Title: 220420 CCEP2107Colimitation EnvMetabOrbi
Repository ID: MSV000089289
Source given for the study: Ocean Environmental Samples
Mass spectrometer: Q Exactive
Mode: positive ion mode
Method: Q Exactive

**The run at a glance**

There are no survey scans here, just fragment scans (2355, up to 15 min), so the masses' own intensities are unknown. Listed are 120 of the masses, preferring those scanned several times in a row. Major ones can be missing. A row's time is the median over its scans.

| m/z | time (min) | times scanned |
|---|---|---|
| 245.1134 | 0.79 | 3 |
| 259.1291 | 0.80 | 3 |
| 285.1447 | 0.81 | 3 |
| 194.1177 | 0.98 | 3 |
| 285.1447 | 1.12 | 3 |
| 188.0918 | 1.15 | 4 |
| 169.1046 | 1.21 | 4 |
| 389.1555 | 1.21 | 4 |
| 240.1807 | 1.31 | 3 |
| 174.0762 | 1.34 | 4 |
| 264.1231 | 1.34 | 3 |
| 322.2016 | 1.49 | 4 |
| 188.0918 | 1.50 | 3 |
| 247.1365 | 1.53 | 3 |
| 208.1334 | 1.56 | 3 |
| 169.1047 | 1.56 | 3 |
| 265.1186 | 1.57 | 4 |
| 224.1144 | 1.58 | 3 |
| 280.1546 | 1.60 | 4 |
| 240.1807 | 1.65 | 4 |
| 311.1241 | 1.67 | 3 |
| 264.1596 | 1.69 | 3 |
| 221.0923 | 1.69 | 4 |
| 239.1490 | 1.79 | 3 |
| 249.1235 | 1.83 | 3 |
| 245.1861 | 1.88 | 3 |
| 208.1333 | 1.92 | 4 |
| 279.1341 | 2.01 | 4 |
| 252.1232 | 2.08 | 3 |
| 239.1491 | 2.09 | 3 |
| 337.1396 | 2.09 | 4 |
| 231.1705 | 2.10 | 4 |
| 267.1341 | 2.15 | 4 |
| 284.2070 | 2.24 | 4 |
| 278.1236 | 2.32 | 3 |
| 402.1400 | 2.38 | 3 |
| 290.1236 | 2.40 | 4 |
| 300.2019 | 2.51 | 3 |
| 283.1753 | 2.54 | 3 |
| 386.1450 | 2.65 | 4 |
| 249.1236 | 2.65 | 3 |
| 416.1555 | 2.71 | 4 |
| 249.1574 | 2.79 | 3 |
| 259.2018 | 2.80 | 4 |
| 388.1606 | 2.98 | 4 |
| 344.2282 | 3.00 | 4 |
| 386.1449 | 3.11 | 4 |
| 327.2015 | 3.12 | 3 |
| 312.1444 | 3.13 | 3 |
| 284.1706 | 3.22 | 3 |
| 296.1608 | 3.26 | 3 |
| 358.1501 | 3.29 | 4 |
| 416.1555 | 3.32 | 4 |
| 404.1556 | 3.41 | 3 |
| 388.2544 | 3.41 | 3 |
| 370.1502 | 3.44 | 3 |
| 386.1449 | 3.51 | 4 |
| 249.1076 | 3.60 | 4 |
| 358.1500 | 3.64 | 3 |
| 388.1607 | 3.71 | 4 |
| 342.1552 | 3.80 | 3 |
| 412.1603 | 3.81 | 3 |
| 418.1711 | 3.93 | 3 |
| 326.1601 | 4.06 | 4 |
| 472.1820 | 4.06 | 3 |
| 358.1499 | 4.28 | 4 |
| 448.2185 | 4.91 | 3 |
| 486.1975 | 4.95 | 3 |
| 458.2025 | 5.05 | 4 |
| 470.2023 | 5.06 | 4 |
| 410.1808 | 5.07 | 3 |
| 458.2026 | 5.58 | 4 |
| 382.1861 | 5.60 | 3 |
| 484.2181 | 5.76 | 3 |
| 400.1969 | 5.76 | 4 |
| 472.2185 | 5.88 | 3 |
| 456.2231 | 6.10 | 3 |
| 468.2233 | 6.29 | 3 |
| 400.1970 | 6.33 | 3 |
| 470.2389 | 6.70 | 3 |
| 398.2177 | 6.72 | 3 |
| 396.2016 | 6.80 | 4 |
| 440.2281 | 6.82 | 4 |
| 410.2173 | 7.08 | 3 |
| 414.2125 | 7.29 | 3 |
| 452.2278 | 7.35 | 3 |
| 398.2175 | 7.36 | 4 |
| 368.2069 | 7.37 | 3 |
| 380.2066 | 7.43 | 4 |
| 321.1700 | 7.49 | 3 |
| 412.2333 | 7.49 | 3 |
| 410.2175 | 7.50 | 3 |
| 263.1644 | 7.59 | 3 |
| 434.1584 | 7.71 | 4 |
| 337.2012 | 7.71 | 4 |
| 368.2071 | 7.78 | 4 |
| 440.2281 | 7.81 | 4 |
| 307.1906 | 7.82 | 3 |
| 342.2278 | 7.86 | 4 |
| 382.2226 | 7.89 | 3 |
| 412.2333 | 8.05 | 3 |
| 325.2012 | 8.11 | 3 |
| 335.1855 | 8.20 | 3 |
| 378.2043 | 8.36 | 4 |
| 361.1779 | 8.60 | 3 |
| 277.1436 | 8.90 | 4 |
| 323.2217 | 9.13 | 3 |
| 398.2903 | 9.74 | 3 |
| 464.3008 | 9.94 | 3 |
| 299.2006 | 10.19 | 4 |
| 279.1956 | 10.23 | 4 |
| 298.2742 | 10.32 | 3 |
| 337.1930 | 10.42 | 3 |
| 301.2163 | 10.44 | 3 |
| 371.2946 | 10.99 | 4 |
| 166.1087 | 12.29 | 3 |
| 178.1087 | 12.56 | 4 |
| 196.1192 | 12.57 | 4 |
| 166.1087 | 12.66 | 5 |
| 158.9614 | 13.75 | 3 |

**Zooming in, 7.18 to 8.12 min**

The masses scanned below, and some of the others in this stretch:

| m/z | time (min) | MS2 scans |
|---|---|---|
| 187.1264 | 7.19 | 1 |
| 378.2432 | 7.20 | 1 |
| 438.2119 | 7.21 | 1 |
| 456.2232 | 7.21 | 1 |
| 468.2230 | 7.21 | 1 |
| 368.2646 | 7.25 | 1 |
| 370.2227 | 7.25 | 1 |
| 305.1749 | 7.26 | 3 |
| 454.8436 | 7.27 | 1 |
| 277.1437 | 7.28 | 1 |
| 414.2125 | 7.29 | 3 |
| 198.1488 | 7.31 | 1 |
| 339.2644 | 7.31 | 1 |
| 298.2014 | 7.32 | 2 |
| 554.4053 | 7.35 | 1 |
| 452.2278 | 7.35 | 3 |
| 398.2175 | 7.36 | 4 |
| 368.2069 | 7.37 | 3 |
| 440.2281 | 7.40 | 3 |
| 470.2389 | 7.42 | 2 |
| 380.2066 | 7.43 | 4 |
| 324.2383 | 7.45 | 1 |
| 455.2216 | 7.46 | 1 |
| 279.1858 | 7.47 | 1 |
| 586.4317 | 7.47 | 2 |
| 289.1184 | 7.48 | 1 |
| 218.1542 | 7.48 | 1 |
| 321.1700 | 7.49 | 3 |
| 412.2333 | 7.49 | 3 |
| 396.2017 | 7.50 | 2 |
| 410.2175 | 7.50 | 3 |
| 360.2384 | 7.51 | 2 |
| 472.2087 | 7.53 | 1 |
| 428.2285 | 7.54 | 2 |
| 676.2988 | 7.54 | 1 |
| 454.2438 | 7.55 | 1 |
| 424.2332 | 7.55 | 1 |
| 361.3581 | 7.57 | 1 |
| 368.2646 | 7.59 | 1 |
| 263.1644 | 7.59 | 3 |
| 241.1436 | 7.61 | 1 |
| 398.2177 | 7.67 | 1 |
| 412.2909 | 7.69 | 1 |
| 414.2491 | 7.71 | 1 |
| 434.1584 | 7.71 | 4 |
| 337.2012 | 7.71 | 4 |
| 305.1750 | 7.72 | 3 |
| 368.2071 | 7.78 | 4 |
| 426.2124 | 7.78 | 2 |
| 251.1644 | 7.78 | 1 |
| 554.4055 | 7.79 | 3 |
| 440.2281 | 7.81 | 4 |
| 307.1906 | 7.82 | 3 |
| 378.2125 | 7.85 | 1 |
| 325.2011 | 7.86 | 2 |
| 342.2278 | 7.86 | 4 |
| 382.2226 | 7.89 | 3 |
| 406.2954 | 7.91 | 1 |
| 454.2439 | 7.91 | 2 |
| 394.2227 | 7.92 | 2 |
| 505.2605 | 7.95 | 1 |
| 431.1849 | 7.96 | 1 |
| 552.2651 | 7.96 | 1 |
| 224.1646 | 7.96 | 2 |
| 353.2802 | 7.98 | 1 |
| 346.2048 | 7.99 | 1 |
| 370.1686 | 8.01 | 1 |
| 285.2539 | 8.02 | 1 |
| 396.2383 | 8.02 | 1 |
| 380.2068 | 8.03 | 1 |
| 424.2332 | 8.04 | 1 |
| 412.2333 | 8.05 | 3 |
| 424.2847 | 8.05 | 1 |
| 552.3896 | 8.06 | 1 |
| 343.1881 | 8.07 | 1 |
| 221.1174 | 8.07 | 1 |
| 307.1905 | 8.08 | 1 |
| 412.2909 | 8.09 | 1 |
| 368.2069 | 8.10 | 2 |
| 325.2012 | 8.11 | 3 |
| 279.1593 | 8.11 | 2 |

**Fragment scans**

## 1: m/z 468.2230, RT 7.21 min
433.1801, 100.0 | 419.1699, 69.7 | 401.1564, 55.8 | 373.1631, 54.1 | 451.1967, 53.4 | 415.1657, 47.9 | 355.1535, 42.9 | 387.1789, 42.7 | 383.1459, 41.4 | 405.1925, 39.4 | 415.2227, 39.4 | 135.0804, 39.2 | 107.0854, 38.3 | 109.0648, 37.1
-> Ion C23H34NO9+, likely [M+NH4]+ of C23H30O9; structure open.
Peak assignments:
  451.1967 C23H31O9+ loss of NH3
  419.1699 C22H27O8+
  355.1535 C21H23O5+
  135.0804 C9H11O+
  109.0648 C7H9O+
  107.0854 C8H11+

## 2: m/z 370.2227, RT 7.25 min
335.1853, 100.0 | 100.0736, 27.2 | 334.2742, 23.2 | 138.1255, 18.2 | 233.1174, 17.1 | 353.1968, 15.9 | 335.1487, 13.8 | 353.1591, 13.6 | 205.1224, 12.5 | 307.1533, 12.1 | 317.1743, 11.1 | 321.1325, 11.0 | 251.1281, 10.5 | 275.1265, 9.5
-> Ion C19H32NO6+, likely [M+NH4]+ of C19H28O6; structure open. This scan alone may not settle the call.
Peak assignments:
  353.1968 C19H29O6+ loss of NH3
  335.1853 C19H27O5+ loss of H2O + NH3
  317.1743 C19H25O4+ loss of 2 H2O + NH3
  251.1281 C14H19O4+ loss of C5H13NO2
  205.1224 C13H17O2+ loss of C6H15NO4

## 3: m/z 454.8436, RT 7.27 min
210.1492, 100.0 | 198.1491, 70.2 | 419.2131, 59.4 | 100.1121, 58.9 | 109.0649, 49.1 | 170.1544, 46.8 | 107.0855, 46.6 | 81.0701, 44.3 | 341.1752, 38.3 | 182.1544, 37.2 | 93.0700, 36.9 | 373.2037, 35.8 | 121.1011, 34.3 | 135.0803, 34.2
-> Small ions: 170.1544 C10H20NO+, 135.0803 C9H11O+, 121.1011 C9H13+, 109.0649 C7H9O+, 107.0855 C8H11+, 100.1121 C6H14N+, 93.0700 C7H9+, 81.0701 C6H9+.

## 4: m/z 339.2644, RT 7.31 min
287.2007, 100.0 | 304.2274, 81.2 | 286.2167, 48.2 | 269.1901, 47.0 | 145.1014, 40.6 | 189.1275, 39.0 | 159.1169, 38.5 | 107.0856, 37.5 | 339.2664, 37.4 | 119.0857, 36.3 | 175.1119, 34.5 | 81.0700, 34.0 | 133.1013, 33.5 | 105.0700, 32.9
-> Tentative formulas, best first: C19H35N2O3+ 0.19. Losses from the precursor: H2O + NH3 to 304.2274. Small ions: 159.1169 C12H15+, 145.1014 C11H13+, 133.1013 C10H13+, 119.0857 C9H11+, 107.0856 C8H11+, 105.0700 C8H9+, 81.0700 C6H9+.

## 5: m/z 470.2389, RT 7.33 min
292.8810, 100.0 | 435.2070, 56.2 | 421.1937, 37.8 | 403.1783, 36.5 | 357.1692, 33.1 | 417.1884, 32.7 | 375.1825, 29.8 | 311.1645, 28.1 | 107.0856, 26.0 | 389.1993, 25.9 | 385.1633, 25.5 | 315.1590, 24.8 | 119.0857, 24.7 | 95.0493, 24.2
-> Ion C23H36NO9+, likely [M+NH4]+ of C23H32O9; structure open.
Peak assignments:
  357.1692 C21H25O5+
  311.1645 C20H23O3+
  119.0857 C9H11+
  107.0856 C8H11+
  95.0493 C6H7O+

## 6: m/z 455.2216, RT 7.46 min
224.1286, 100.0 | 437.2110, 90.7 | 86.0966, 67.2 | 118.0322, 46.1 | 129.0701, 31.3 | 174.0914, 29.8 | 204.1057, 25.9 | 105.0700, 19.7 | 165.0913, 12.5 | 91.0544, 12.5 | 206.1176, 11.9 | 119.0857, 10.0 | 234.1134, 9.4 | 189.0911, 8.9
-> Ion C22H35N2O6S+, likely [M+H]+ of C22H34N2O6S; structure open.
Peak assignments:
  437.2110 C22H33N2O5S+ loss of H2O
  234.1134 C13H16NO3+
  224.1286 C12H18NO3+
  206.1176 C12H16NO2+
  204.1057 C9H18NO2S+
  189.0911 C12H13O2+
  174.0914 C11H12NO+
  165.0913 C10H13O2+
  129.0701 C10H9+
  119.0857 C9H11+
  118.0322 C4H8NOS+
  105.0700 C8H9+
  91.0544 C7H7+
  86.0966 C5H12N+

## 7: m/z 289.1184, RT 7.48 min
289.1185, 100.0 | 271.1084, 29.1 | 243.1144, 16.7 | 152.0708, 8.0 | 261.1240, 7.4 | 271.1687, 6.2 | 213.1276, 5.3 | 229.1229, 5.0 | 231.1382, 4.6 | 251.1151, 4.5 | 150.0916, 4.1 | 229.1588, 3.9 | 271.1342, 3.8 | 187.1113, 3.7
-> Ion formula probably C15H17N2O4+.
Structure candidates for C15H16N2O4 [M+H]+, most likely first:
  Apaziquone, Cn1c(C=CCO)c(CO)c2c1C(=O)C=C(N1CC1)C2=O, p=23%
  none of these, p=77%
Peak assignments:
  289.1185 C15H17N2O4+ (precursor)
  271.1084 C15H15N2O3+ loss of H2O
  261.1240 C14H17N2O3+ loss of CO
  187.1113 C13H15O+ loss of C2H2N2O3
  152.0708 C8H10NO2+ loss of C7H7NO2
  150.0916 C9H12NO+ loss of C6H5NO3

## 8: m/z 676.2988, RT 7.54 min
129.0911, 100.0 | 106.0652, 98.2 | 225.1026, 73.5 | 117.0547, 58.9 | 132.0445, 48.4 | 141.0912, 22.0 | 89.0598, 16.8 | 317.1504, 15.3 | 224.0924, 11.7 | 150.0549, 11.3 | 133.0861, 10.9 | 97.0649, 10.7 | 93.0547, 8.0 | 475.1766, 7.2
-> Ion C35H42N5O9+, likely [M+NH4]+ of C35H38N4O9; structure open.
Structure candidates for C35H38N4O9 [M+NH4]+, most likely first:
  O=C(Nc1ccc(Cc2ccc(NC(=O)OCC(O)CO)cc2)cc1)Nc1ccc(Cc2ccc(NC(=O)OCC(O)CO)cc2)cc1 (in silico), p=13%
  none of these, p=87%
Peak assignments:
  475.1766 C28H27O7+
  317.1504 C17H21N2O4+
  225.1026 C14H13N2O+
  150.0549 C8H8NO2+
  141.0912 C8H13O2+
  132.0445 C8H6NO+
  129.0911 C7H13O2+
  117.0547 C5H9O3+
  106.0652 C7H8N+
  97.0649 C6H9O+
  93.0547 C3H9O3+

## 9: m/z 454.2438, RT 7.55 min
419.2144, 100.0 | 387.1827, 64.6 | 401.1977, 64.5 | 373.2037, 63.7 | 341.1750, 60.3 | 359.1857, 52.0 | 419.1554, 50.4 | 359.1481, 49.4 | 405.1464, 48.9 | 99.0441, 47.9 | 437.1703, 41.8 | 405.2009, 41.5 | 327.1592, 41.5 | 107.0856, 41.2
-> Ion formula C23H36NO8+; adduct and structure open.
Peak assignments:
  359.1857 C21H27O5+
  341.1750 C21H25O4+
  327.1592 C20H23O4+
  107.0856 C8H11+
  99.0441 C5H7O2+

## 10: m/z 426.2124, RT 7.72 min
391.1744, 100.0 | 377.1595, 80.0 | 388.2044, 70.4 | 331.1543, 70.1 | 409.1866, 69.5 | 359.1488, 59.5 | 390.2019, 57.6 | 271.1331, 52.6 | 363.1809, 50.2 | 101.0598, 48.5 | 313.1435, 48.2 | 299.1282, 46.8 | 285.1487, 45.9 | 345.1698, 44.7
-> Ion C21H32NO8+, likely [M+NH4]+ of C21H28O8; structure open.
Peak assignments:
  409.1866 C21H29O8+ loss of NH3
  391.1744 C21H27O7+ loss of H2O + NH3
  377.1595 C20H25O7+
  363.1809 C20H27O6+ loss of CH5NO2
  359.1488 C20H23O6+
  345.1698 C20H25O5+
  331.1543 C19H23O5+
  313.1435 C19H21O4+
  299.1282 C18H19O4+
  285.1487 C18H21O3+
  101.0598 C5H9O2+

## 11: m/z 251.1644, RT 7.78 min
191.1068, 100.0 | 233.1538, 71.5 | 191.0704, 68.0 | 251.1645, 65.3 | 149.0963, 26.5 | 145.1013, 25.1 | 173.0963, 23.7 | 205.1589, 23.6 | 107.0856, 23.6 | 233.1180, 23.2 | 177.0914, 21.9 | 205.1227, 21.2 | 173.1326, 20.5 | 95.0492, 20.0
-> Ion C15H23O3+, likely [M+H]+ of C15H22O3; structure open.
Peak assignments:
  251.1645 C15H23O3+ (precursor)
  233.1538 C15H21O2+ loss of H2O
  205.1589 C14H21O+ loss of CH2O2
  205.1227 C13H17O2+ loss of C2H6O
  191.1068 C12H15O2+ loss of C3H8O
  177.0914 C11H13O2+ loss of C4H10O
  173.1326 C13H17+ loss of C2H6O3
  173.0963 C12H13O+
  149.0963 C10H13O+ loss of C5H10O2
  145.1013 C11H13+ loss of C4H10O3
  107.0856 C8H11+ loss of C7H12O3
  95.0492 C6H7O+ loss of C9H16O2

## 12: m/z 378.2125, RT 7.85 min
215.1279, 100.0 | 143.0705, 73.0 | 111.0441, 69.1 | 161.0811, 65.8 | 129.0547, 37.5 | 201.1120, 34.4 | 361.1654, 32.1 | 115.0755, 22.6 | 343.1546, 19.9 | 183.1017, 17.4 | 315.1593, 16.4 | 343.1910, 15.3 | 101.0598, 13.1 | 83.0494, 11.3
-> [M+NH4]+ of C17H28O8; a weak lead is 9-[2-(5-carboxypentanoyloxy)ethoxy]-9-oxononanoic acid, O=C(O)CCCCCCCC(=O)OCCOC(=O)CCCCC(=O)O or something close to it.
Peak assignments:
  215.1279 C11H19O4+ loss of C6H13NO4
  201.1120 C10H17O4+ loss of C7H15NO4
  183.1017 C10H15O3+ loss of C7H17NO5
  161.0811 C7H13O4+
  143.0705 C7H11O3+
  129.0547 C6H9O3+
  115.0755 C6H11O2+
  111.0441 C6H7O2+
  101.0598 C5H9O2+
  83.0494 C5H7O+

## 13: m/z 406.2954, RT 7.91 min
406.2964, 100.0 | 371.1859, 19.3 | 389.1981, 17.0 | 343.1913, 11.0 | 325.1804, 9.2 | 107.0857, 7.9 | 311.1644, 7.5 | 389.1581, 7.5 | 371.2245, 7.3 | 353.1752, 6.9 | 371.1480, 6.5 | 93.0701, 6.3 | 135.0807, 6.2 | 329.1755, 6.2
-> Ion formula probably C24H40NO4+.
Peak assignments:
  406.2964 C24H40NO4+ (precursor)
  135.0807 C9H11O+
  107.0857 C8H11+
  93.0701 C7H9+

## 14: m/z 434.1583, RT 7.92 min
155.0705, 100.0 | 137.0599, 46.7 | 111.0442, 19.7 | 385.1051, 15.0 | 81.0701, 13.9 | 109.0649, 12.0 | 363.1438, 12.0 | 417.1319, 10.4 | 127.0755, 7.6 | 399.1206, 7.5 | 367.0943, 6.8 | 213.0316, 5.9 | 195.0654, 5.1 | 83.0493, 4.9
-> Ion C19H29ClNO8+, likely [M+NH4]+ of C19H25ClO8; structure open.
Peak assignments:
  417.1319 C19H26ClO8+ loss of NH3
  399.1206 C19H24ClO7+ loss of H2O + NH3
  385.1051 C18H22ClO7+
  367.0943 C18H20ClO6+
  363.1438 C16H26ClNO6+•
  213.0316 C10H10ClO3+
  195.0654 C10H11O4+
  155.0705 C8H11O3+
  137.0599 C8H9O2+
  127.0755 C7H11O2+
  111.0442 C6H7O2+
  109.0649 C7H9O+
  83.0493 C5H7O+
  81.0701 C6H9+

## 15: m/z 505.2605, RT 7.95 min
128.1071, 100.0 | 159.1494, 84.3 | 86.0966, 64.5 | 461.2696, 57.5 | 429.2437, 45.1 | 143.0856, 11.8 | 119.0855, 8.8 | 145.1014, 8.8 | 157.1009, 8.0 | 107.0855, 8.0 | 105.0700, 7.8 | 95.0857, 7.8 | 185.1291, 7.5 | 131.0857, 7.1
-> Tentative formulas, best first: C19H41N2O13+ 0.10. Small ions: 159.1494 C8H19N2O+, 157.1009 C12H13+, 145.1014 C11H13+, 143.0856 C11H11+, 131.0857 C10H11+, 128.1071 C7H14NO+, 119.0855 C9H11+, 107.0855 C8H11+, 105.0700 C8H9+, 95.0857 C7H11+, 86.0966 C5H12N+. Often a marker: 86.0966 (leucine or isoleucine immonium); isomers are possible.

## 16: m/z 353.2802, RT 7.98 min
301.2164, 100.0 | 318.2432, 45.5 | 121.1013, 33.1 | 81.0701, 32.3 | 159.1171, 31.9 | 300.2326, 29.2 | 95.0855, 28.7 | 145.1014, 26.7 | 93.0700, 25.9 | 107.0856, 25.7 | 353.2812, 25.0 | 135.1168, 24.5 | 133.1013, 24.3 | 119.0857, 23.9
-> Tentative formulas, best first: C20H37N2O3+ 0.50. Losses from the precursor: H2O + NH3 to 318.2432. Small ions: 159.1171 C12H15+, 145.1014 C11H13+, 135.1168 C10H15+, 133.1013 C10H13+, 121.1013 C9H13+, 119.0857 C9H11+, 107.0856 C8H11+, 95.0855 C7H11+, 93.0700 C7H9+, 81.0701 C6H9+.

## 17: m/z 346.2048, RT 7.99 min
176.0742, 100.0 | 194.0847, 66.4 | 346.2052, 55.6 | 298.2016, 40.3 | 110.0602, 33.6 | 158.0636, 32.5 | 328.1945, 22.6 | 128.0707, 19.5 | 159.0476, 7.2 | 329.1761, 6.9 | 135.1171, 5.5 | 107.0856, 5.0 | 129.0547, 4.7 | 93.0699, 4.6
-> Ion formula probably C17H32NO4S+.
Peak assignments:
  346.2052 C17H32NO4S+ (precursor)
  328.1945 C17H30NO3S+ loss of H2O
  298.2016 C16H28NO4+ loss of CH4S
  194.0847 C7H16NO3S+ loss of C10H16O
  176.0742 C7H14NO2S+ loss of C10H18O2
  159.0476 C7H11O2S+ loss of C10H21NO2
  158.0636 C7H12NOS+ loss of C10H20O3
  135.1171 C10H15+
  129.0547 C6H9O3+
  128.0707 C6H10NO2+
  110.0602 C6H8NO+
  107.0856 C8H11+
  93.0699 C7H9+

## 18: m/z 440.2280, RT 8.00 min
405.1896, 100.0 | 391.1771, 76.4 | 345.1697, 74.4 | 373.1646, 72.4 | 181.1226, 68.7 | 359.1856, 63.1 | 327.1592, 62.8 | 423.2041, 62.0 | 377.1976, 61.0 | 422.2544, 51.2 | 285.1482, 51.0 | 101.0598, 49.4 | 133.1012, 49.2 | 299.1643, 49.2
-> Ion C22H34NO8+, likely [M+NH4]+ of C22H30O8; structure open.
Peak assignments:
  373.1646 C21H25O6+
  359.1856 C21H27O5+
  345.1697 C20H25O5+
  327.1592 C20H23O4+
  299.1643 C19H23O3+
  181.1226 C11H17O2+
  133.1012 C10H13+
  101.0598 C5H9O2+

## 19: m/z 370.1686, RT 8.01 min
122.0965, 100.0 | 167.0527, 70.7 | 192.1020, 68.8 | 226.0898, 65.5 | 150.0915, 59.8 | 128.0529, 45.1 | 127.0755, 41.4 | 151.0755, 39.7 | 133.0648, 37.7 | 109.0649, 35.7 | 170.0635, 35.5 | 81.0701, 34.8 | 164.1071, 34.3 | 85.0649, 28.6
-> Ion C18H28NO5S+, likely [M+H]+ of C18H27NO5S; structure open.
Peak assignments:
  226.0898 C11H16NO2S+ loss of C7H12O3
  192.1020 C11H14NO2+ loss of C7H14O3S
  170.0635 C8H12NOS+
  167.0527 C9H11OS+
  164.1071 C10H14NO+
  151.0755 C9H11O2+
  150.0915 C9H12NO+
  133.0648 C9H9O+
  128.0529 C6H10NS+
  127.0755 C7H11O2+
  122.0965 C8H12N+
  109.0649 C7H9O+
  85.0649 C5H9O+
  81.0701 C6H9+

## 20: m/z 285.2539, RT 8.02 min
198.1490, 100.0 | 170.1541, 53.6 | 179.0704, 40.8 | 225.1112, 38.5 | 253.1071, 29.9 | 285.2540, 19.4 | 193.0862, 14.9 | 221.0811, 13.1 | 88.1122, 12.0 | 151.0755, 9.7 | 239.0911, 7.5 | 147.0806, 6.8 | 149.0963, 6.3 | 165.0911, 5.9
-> Ion C16H33N2O2+, likely [M+H]+ of C16H32N2O2; structure open.
Peak assignments:
  285.2540 C16H33N2O2+ (precursor)
  198.1490 C11H20NO2+ loss of C5H13N
  170.1541 C10H20NO+ loss of C6H13NO
  151.0755 C9H11O2+
  149.0963 C10H13O+
  147.0806 C10H11O+
  88.1122 C5H14N+ loss of C11H19NO2

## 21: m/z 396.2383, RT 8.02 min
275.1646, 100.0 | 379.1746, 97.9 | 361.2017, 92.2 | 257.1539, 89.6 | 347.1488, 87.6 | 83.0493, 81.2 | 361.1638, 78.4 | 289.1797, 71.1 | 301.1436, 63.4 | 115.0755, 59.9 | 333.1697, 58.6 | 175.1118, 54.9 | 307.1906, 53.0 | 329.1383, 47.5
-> Ion C21H34NO6+, likely [M+NH4]+ of C21H30O6; structure open.
Peak assignments:
  361.2017 C21H29O5+ loss of H2O + NH3
  333.1697 C19H25O5+
  307.1906 C18H27O4+ loss of C3H7NO2
  301.1436 C18H21O4+
  289.1797 C18H25O3+ loss of C3H9NO3
  275.1646 C17H23O3+ loss of C4H11NO3
  175.1118 C12H15O+
  115.0755 C6H11O2+
  83.0493 C5H7O+

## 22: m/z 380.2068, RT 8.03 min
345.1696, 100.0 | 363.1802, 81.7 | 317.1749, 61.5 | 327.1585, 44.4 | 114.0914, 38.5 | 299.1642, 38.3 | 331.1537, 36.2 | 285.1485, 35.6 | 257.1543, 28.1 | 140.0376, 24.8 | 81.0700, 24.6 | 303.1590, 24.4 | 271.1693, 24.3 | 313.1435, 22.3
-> Ion formula C20H30NO6+; adduct and structure open.
Peak assignments:
  363.1802 C20H27O6+ loss of NH3
  345.1696 C20H25O5+ loss of H2O + NH3
  331.1537 C19H23O5+
  327.1585 C20H23O4+ loss of 2 H2O + NH3
  317.1749 C19H25O4+ loss of CH5NO2
  313.1435 C19H21O4+
  303.1590 C18H23O4+ loss of C2H7NO2
  299.1642 C19H23O3+
  285.1485 C18H21O3+
  271.1693 C18H23O2+ loss of C2H7NO4
  257.1543 C17H21O2+ loss of C3H9NO4
  81.0700 C6H9+

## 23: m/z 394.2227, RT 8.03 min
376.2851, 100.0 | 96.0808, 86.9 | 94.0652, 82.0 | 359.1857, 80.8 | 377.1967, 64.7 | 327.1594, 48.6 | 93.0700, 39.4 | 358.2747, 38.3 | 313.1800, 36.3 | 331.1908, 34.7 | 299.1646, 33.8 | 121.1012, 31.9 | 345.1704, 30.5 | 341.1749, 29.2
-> Ion formula C21H32NO6+; adduct and structure open.
Peak assignments:
  377.1967 C21H29O6+ loss of NH3
  359.1857 C21H27O5+ loss of H2O + NH3
  345.1704 C20H25O5+
  341.1749 C21H25O4+ loss of 2 H2O + NH3
  331.1908 C20H27O4+ loss of CH5NO2
  327.1594 C20H23O4+
  313.1800 C20H25O3+
  299.1646 C19H23O3+
  121.1012 C9H13+
  93.0700 C7H9+

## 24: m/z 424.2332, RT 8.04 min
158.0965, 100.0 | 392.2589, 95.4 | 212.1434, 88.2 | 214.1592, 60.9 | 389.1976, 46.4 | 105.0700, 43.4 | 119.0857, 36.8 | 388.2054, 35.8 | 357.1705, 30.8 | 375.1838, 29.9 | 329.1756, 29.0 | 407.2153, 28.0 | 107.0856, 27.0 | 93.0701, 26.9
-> Ion formula C22H34NO7+; adduct and structure open.
Peak assignments:
  357.1705 C21H25O5+
  329.1756 C20H25O4+
  214.1592 C15H20N+
  212.1434 C15H18N+
  158.0965 C11H12N+
  119.0857 C9H11+
  107.0856 C8H11+
  105.0700 C8H9+
  93.0701 C7H9+

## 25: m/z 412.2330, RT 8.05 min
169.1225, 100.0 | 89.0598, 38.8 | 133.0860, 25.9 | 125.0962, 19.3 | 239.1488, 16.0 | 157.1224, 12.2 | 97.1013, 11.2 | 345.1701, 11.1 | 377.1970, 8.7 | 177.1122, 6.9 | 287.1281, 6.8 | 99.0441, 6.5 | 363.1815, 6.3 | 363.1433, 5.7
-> Ion C21H34NO7+, likely [M+NH4]+ of C21H30O7; structure open.
Peak assignments:
  377.1970 C21H29O6+ loss of H2O + NH3
  363.1815 C20H27O6+
  345.1701 C20H25O5+
  239.1488 C10H23O6+ loss of C11H11NO
  177.1122 C8H17O4+
  169.1225 C10H17O2+
  157.1224 C9H17O2+
  133.0860 C6H13O3+
  125.0962 C8H13O+
  99.0441 C5H7O2+
  97.1013 C7H13+
  89.0598 C4H9O2+

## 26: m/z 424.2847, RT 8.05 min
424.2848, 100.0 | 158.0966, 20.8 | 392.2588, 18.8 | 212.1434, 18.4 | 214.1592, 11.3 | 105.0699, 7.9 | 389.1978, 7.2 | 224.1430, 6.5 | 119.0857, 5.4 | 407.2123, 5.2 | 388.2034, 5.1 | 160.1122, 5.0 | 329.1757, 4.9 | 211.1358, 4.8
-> Ion formula probably C27H38NO3+.
Peak assignments:
  424.2848 C27H38NO3+ (precursor)
  392.2588 C26H34NO2+ loss of CH4O
  224.1430 C16H18N+
  214.1592 C15H20N+
  212.1434 C15H18N+
  211.1358 C15H17N+•
  160.1122 C11H14N+
  158.0966 C11H12N+
  119.0857 C9H11+
  105.0699 C8H9+

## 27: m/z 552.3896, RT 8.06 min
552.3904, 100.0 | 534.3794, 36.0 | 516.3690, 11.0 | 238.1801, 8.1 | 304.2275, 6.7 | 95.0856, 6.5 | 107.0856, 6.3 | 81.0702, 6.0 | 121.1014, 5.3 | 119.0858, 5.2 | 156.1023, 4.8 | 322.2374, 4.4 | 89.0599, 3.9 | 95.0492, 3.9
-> Ion formula C31H54NO7+; adduct and structure open.
Peak assignments:
  552.3904 C31H54NO7+ (precursor)
  534.3794 C31H52NO6+ loss of H2O
  516.3690 C31H50NO5+ loss of 2 H2O
  322.2374 C19H32NO3+
  304.2275 C19H30NO2+
  238.1801 C14H24NO2+
  156.1023 C8H14NO2+
  121.1014 C9H13+
  119.0858 C9H11+
  107.0856 C8H11+
  95.0856 C7H11+
  95.0492 C6H7O+
  81.0702 C6H9+

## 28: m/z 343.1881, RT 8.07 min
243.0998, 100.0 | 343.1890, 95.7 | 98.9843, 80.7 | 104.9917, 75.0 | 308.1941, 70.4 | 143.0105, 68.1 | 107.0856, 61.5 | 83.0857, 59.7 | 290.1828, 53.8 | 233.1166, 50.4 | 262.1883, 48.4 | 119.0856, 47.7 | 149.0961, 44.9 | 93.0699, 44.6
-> Ion C14H32O7P+, likely [M+H]+ of C14H31O7P; structure open. This scan alone may not settle the call.
Structure candidates for C14H31O7P [M+H]+, most likely first:
  bis(2-butoxyethyl) 2-hydroxyethyl phosphate, CCCCOCCOP(=O)(OCCO)OCCOCCCC, p=13%
  none of these, p=87%
Peak assignments:
  343.1890 C14H32O7P+ (precursor)
  243.0998 C8H20O6P+ loss of C6H12O
  149.0961 C10H13O+
  143.0105 C2H8O5P+
  119.0856 C9H11+
  107.0856 C8H11+
  98.9843 H4O4P+
  93.0699 C7H9+
  83.0857 C6H11+

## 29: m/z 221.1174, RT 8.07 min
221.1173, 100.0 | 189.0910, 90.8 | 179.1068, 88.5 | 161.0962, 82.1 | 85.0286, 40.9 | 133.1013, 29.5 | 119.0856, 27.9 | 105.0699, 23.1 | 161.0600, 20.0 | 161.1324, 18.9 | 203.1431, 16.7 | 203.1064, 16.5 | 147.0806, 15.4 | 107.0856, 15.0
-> Ion C13H17O3+, likely [M+H]+ of C13H16O3; structure open.
Structure candidates for C13H16O3 [M+H]+, most likely first:
  CC(=O)C=CC12OC1(C)C=CC(=O)C2(C)C, p=21%
  none of these, p=79%
Peak assignments:
  221.1173 C13H17O3+ (precursor)
  203.1064 C13H15O2+ loss of H2O
  189.0910 C12H13O2+ loss of CH4O
  179.1068 C11H15O2+ loss of C2H2O
  161.0962 C11H13O+ loss of C2H4O2
  161.0600 C10H9O2+ loss of C3H8O
  147.0806 C10H11O+ loss of C3H6O2
  133.1013 C10H13+ loss of C3H4O3
  119.0856 C9H11+ loss of C4H6O3
  107.0856 C8H11+ loss of C5H6O3
  105.0699 C8H9+ loss of C5H8O3
  85.0286 C4H5O2+ loss of C9H12O

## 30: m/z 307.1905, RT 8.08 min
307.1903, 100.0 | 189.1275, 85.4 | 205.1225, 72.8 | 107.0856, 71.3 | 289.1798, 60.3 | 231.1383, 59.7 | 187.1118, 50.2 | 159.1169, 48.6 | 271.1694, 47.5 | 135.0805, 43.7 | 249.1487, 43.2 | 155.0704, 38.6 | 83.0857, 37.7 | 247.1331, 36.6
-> Ion formula C18H27O4+; adduct and structure open.
Peak assignments:
  307.1903 C18H27O4+ (precursor)
  289.1798 C18H25O3+ loss of H2O
  271.1694 C18H23O2+ loss of 2 H2O
  249.1487 C15H21O3+ loss of C3H6O
  247.1331 C15H19O3+ loss of C3H8O
  231.1383 C15H19O2+ loss of C3H8O2
  205.1225 C13H17O2+ loss of C5H10O2
  189.1275 C13H17O+ loss of C5H10O3
  187.1118 C13H15O+ loss of C5H12O3
  159.1169 C12H15+ loss of C6H12O4
  155.0704 C8H11O3+ loss of C10H16O
  135.0805 C9H11O+ loss of C9H16O3
  107.0856 C8H11+
  83.0857 C6H11+

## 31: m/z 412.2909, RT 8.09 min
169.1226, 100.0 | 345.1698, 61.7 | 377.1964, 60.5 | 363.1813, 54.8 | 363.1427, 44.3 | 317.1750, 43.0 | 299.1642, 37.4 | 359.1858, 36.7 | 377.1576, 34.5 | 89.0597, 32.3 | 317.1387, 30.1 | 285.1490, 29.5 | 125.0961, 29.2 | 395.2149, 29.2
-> Ion formula probably C19H42NO8+. Some main peaks are unassigned, so the spectrum may be mixed.

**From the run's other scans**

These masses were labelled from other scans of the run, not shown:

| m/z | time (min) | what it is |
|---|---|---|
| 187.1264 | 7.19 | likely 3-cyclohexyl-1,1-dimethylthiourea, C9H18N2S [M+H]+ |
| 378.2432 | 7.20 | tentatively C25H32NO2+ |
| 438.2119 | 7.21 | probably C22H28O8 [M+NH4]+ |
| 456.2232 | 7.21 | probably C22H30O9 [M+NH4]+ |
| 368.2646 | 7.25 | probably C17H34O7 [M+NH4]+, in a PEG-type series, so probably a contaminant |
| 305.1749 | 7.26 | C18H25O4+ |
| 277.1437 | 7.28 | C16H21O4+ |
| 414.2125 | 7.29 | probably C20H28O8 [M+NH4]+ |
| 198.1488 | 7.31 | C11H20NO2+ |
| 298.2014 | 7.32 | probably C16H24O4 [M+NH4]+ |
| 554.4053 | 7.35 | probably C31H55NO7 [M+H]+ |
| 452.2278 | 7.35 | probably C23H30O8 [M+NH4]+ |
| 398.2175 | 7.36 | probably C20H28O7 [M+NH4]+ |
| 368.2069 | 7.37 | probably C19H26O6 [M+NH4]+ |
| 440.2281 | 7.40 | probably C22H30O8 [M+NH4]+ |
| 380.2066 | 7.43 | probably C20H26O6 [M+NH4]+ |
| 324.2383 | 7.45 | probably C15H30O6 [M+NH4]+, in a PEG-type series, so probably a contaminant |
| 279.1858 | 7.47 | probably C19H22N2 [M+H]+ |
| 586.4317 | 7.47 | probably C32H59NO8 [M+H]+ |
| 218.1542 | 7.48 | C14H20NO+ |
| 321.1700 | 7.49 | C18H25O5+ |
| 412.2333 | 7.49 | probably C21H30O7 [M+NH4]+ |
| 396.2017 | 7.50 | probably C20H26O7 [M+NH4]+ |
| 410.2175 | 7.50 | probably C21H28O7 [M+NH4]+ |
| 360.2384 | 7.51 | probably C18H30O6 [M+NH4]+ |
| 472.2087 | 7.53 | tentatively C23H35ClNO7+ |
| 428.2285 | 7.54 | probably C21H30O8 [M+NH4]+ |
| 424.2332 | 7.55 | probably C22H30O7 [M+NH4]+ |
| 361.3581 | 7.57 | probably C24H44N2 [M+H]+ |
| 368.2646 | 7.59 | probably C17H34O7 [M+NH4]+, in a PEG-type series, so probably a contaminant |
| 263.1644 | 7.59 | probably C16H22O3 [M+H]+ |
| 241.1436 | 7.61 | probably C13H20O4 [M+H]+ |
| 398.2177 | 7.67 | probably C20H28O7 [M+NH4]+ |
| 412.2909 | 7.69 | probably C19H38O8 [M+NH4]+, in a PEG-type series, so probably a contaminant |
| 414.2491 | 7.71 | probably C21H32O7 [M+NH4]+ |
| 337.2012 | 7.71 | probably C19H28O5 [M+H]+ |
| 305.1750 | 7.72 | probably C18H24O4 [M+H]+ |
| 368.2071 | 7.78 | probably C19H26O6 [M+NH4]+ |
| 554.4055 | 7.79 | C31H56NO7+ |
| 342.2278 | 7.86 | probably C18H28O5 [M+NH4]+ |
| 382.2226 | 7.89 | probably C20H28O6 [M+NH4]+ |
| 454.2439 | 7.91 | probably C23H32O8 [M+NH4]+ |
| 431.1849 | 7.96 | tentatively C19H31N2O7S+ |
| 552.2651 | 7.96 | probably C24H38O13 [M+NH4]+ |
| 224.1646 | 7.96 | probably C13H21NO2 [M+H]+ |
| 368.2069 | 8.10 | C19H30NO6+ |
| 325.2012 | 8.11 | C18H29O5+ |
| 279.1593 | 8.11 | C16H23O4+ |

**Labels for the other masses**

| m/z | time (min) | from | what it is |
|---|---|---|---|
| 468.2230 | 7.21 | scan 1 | probably C23H30O9 [M+NH4]+ |
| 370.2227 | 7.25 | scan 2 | probably C19H28O6 [M+NH4]+ |
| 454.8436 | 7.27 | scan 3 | unlabelled |
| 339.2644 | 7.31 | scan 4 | unlabelled |
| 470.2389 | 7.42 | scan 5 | probably C23H32O9 [M+NH4]+ |
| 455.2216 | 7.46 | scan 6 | probably C22H34N2O6S [M+H]+ |
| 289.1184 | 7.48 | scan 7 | tentatively C15H17N2O4+ |
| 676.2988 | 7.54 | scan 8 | probably C35H38N4O9 [M+NH4]+ |
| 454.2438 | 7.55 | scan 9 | C23H36NO8+ |
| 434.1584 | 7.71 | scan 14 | probably C19H25ClO8 [M+NH4]+ |
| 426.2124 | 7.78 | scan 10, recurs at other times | probably C21H28O8 [M+NH4]+ (perhaps background, or a peak's tail) |
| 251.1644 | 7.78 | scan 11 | probably C15H22O3 [M+H]+ |
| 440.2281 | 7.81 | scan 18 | probably C22H30O8 [M+NH4]+ |
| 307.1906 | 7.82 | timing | probably [M+H-H2O]+ of the molecule that gives 342.2278 (C18H28O5) |
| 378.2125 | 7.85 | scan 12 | tentatively 9-[2-(5-carboxypentanoyloxy)ethoxy]-9-oxononanoic acid or an isomer, C17H28O8 [M+NH4]+, usually a lab contaminant |
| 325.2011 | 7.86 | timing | probably [M+H]+ of the molecule that gives 342.2278 (C18H28O5) |
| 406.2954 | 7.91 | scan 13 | tentatively C24H40NO4+ |
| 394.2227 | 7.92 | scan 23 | C21H32NO6+ |
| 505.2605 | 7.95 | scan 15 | unlabelled |
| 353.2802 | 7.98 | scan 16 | unlabelled |
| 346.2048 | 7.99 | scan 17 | tentatively C17H32NO4S+ |
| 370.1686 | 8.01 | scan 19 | probably C18H27NO5S [M+H]+ |
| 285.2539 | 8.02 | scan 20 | probably C16H32N2O2 [M+H]+ |
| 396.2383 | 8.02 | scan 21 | probably C21H30O6 [M+NH4]+ |
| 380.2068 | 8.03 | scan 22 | C20H30NO6+ |
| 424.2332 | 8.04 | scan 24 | C22H34NO7+ |
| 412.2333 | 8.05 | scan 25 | probably C21H30O7 [M+NH4]+ |
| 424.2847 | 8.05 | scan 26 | tentatively C27H38NO3+ |
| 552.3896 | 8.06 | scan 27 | C31H54NO7+ |
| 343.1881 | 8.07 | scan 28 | probably C14H31O7P [M+H]+ |
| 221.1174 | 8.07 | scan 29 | probably C13H16O3 [M+H]+ |
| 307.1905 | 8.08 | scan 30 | C18H27O4+ |
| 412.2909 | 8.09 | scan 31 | tentatively C19H42NO8+ (the spectrum may be mixed), in a PEG-type series, so probably a contaminant |

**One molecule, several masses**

- At 7.86 min, 3 masses probably come from one molecule, C18H28O5: 342.2278 [M+NH4]+, 325.2011 [M+H]+ and 307.1906 [M+H-H2O]+.